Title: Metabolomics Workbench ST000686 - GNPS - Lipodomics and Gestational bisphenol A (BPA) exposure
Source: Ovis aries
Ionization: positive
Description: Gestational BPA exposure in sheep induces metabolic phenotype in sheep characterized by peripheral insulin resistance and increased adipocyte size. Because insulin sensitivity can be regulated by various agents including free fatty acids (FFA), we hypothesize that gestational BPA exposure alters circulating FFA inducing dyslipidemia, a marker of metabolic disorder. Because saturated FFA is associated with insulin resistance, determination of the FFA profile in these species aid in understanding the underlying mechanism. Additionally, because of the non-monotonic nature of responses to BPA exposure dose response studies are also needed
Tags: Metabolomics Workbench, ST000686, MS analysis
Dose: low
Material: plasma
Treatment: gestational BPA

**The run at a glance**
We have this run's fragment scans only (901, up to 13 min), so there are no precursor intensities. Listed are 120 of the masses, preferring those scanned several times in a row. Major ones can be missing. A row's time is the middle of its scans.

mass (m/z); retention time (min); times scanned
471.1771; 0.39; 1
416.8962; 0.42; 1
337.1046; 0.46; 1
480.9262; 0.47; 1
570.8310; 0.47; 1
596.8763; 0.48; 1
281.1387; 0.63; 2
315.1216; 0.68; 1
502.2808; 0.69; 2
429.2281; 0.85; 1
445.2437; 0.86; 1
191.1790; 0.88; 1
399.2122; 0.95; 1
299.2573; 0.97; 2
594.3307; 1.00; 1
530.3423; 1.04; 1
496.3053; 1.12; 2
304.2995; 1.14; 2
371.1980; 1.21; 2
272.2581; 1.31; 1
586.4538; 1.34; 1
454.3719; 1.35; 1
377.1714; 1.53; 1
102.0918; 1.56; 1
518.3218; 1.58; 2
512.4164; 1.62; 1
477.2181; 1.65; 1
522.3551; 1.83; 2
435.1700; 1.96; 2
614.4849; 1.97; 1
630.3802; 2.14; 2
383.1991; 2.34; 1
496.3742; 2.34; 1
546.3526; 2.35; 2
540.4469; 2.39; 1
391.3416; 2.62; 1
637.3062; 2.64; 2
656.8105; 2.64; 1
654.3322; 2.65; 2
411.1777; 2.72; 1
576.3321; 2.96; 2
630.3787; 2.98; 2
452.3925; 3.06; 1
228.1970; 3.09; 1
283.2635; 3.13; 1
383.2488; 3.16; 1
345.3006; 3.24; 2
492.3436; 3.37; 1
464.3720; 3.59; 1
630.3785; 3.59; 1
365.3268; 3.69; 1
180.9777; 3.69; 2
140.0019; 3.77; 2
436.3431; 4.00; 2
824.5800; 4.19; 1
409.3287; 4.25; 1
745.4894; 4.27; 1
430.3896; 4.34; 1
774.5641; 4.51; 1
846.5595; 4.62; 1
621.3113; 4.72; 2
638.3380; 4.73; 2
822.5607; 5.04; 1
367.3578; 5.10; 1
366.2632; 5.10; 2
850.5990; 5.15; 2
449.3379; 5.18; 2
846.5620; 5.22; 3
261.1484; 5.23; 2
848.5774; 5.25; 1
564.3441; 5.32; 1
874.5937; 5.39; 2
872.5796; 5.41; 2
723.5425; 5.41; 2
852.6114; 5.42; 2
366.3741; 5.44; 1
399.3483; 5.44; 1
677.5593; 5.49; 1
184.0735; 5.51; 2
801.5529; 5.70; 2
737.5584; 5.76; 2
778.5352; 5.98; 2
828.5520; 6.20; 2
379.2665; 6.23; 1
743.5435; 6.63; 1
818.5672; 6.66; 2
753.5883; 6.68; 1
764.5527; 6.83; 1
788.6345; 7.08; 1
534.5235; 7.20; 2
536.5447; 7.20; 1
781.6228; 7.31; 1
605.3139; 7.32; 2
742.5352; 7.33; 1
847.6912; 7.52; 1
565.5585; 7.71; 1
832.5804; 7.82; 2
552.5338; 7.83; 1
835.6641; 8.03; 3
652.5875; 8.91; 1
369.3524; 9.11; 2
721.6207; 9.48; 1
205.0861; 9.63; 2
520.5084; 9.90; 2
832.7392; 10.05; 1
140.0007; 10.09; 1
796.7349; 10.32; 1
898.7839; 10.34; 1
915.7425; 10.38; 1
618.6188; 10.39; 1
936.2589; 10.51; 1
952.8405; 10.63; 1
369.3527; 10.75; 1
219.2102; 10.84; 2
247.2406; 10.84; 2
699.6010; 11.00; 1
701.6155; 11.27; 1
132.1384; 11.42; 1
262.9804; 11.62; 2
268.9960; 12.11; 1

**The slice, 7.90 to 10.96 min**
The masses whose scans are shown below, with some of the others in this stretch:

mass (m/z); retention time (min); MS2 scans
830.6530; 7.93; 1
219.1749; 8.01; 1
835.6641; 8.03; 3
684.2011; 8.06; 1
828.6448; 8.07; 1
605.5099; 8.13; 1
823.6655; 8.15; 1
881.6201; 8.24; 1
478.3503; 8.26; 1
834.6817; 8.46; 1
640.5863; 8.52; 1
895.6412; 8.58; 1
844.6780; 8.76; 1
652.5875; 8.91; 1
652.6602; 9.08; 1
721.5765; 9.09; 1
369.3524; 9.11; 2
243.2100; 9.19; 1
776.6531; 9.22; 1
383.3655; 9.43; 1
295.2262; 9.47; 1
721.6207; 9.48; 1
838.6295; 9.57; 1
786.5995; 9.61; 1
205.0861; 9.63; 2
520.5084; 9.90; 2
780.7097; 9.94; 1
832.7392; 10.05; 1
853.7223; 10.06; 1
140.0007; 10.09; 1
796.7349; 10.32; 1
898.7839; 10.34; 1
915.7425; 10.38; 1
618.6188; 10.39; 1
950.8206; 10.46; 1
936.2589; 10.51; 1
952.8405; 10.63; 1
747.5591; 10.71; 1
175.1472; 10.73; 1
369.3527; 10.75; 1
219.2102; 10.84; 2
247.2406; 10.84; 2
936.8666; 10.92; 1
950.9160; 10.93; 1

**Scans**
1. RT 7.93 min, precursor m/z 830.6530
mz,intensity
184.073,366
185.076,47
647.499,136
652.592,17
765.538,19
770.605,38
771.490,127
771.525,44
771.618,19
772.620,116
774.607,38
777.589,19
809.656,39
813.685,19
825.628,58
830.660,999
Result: Best ion formula, uncertain: C47H91NO8P+.

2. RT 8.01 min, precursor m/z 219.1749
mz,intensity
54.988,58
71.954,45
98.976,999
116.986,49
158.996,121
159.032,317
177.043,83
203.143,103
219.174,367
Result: Best ion formula, uncertain: C15H23O+. This spectrum alone may not be enough to confirm it. Much of the strong signal is not assigned to this ion.

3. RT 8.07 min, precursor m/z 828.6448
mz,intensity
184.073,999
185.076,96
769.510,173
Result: Likely formula C47H90NO8P ([M+H]+, ion C47H91NO8P+). Estimated probability 0.99.
Fragment ions: 184.073 C5H15NO4P+

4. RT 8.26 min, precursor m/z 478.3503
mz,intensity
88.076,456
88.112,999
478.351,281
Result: Low-mass fragments fit 88.112 C5H14N+, 88.076 C4H10NO+. No formula scored well. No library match.

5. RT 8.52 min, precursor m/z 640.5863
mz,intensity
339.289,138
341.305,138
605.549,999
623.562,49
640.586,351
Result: Likely formula C39H74O5 ([M+NH4]+, ion C39H78NO5+). Estimated probability 1.00. Likely class: Glycerolipids.
Fragment ions: 339.289 C21H39O3+ | 341.305 C21H41O3+ | 605.549 C39H73O4+ loss of H2O + NH3 | 623.562 C39H75O5+ loss of NH3 | 640.586 C39H78NO5+ (precursor)

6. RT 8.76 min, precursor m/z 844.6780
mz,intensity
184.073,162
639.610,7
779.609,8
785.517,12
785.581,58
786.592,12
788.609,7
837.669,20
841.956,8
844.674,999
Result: Level 3: PC 40:1 | C48H94NO8P | [M+H]+. Sum composition; the individual chains are not resolved.
Fragment ions: 184.073 C5H15NO4P+ | 844.674 C48H95NO8P+ (precursor)

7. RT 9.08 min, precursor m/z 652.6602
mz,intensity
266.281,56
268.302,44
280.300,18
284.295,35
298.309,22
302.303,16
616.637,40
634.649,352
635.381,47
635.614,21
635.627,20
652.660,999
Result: Likely the lipid Cer 42:0;O2 (C42H85NO3, [M+H]+). Estimated probability 0.75.
Fragment ions: 268.302 C18H38N+ | 280.300 C19H38N+ | 284.295 C18H38NO+ | 298.309 C19H40NO+ | 616.637 C42H82NO+ loss of 2 H2O | 634.649 C42H84NO2+ loss of H2O | 652.660 C42H86NO3+ (precursor)

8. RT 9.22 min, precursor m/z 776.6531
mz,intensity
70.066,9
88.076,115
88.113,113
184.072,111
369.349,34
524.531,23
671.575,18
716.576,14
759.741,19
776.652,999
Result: ether phosphatidylcholine; PC O-36:0; C44H90NO7P; [M+H]+. Only the total of carbons and double bonds is known.
Fragment ions: 70.066 C4H8N+ | 88.076 C4H10NO+ | 88.113 C5H14N+ | 184.072 C5H15NO4P+ | 369.349 C27H45+ | 671.575 C40H80O5P+ | 776.652 C44H91NO7P+ (precursor)

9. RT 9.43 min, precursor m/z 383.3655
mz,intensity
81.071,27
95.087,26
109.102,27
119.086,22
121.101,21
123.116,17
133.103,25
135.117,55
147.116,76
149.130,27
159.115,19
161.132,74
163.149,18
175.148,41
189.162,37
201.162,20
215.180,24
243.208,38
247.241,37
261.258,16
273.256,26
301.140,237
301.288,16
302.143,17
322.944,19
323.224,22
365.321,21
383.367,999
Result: Low-mass fragments fit 163.149 C12H19+, 135.117 C10H15+, 121.101 C9H13+, 119.086 C9H11+, 109.102 C8H13+. No formula scored well. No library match.

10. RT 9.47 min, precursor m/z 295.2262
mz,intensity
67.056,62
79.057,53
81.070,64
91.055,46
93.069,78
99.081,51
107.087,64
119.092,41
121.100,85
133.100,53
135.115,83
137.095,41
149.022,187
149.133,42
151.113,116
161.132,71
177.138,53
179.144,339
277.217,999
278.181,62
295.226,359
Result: Tentatively the lipid FA 18:3;O (C18H30O3, [M+H]+). Estimated probability 0.66.
Fragment ions: 81.070 C6H9+ | 91.055 C7H7+ | 93.069 C7H9+ | 99.081 C6H11O+ | 137.095 C9H13O+ | 149.133 C11H17+ | 161.132 C12H17+ | 179.144 C12H19O+ | 277.217 C18H29O2+ loss of H2O | 295.226 C18H31O3+ (precursor)

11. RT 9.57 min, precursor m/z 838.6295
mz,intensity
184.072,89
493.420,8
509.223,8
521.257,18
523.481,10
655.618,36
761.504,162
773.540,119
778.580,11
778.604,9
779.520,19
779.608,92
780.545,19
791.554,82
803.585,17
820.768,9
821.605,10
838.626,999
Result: phosphatidylcholine; PC 40:4; C48H88NO8P; [M+H]+. Only the total of carbons and double bonds is known.
Fragment ions: 184.072 C5H15NO4P+ | 655.618 C41H84O3P+ | 778.580 C45H81NO7P+ loss of C3H8O | 821.605 C48H86O8P+ loss of NH3 | 838.626 C48H89NO8P+ (precursor)

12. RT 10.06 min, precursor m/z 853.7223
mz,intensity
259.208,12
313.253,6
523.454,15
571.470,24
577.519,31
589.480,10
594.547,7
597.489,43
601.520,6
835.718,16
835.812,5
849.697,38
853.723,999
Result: Likely formula C55H96O6 ([M+H]+, ion C55H97O6+). Estimated probability 0.80.
Fragment ions: 259.208 C18H27O+ | 313.253 C22H33O+ | 523.454 C36H59O2+ | 571.470 C37H63O4+ | 577.519 C37H69O4+ | 589.480 C37H65O5+ | 597.489 C39H65O4+ | 601.520 C39H69O4+ | 835.718 C55H95O5+ loss of H2O | 853.723 C55H97O6+ (precursor)

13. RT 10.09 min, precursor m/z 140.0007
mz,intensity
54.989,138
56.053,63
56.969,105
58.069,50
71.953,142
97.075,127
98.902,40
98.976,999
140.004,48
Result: Likely inorganic or metal-containing ion. Estimated probability 0.80.

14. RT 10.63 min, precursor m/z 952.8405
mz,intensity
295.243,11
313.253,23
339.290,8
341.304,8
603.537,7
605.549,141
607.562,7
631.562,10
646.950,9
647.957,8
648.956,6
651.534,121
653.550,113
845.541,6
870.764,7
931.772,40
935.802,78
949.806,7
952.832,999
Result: Likely formula C61H106O6 ([M+NH4]+, ion C61H110NO6+). Estimated probability 0.90. Likely class: Glycerolipids. This scan alone may not settle the call.
Fragment ions: 295.243 C22H31+ | 313.253 C22H33O+ | 339.290 C21H39O3+ | 341.304 C21H41O3+ | 603.537 C39H71O4+ | 605.549 C39H73O4+ | 607.562 C39H75O4+ | 631.562 C41H75O4+ | 651.534 C43H71O4+ | 653.550 C43H73O4+ | 870.764 C59H100NO3+ | 935.802 C61H107O6+ loss of NH3 | 952.832 C61H110NO6+ (precursor)

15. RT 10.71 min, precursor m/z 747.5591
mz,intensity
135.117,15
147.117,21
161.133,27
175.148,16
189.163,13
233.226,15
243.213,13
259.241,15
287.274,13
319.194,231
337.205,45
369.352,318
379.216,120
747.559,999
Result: Low-mass fragments fit 161.133 C12H17+, 147.117 C11H15+. No formula scored well. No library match.

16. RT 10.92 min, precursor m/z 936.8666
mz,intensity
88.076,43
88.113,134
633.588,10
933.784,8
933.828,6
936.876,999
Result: Low-mass fragments fit 88.113 C5H14N+, 88.076 C4H10NO+. No formula scored well. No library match.

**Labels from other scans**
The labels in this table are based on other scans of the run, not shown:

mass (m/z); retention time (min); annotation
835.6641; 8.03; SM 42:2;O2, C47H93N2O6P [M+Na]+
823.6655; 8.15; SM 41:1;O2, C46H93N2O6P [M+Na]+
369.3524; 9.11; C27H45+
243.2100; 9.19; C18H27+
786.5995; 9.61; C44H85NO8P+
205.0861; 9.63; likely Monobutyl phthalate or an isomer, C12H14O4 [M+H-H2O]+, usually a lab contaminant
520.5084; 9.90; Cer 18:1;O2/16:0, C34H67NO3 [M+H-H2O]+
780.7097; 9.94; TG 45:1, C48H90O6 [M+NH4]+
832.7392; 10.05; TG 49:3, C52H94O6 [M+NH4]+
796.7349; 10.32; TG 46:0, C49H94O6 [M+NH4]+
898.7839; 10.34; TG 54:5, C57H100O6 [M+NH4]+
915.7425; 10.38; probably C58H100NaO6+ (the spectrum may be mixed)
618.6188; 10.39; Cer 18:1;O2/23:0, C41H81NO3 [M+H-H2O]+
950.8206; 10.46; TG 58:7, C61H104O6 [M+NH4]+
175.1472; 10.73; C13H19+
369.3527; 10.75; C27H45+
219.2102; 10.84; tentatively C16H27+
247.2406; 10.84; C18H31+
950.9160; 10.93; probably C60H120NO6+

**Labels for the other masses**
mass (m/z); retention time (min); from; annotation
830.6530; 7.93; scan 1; perhaps an isotope peak of C47H91NO8P+
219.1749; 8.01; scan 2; tentatively C15H23O+ (the spectrum may be mixed)
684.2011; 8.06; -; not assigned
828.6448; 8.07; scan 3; probably C47H90NO8P [M+H]+
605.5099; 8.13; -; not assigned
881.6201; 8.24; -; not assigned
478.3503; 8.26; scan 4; not assigned
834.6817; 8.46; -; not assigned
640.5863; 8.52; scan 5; probably C39H74O5 [M+NH4]+
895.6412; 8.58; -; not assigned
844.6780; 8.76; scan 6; PC 40:1, C48H94NO8P [M+H]+
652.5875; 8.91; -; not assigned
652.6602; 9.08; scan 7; likely Cer 42:0;O2, C42H85NO3 [M+H]+
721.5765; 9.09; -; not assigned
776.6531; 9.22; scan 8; PC O-36:0, C44H90NO7P [M+H]+
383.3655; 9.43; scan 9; not assigned
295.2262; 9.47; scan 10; tentatively FA 18:3;O, C18H30O3 [M+H]+
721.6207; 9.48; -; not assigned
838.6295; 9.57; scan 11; PC 40:4, C48H88NO8P [M+H]+
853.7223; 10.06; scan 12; probably C55H96O6 [M+H]+
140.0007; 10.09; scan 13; probably an inorganic or metal-containing ion
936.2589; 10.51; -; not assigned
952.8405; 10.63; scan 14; probably C61H106O6 [M+NH4]+
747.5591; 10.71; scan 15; not assigned
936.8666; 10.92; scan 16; not assigned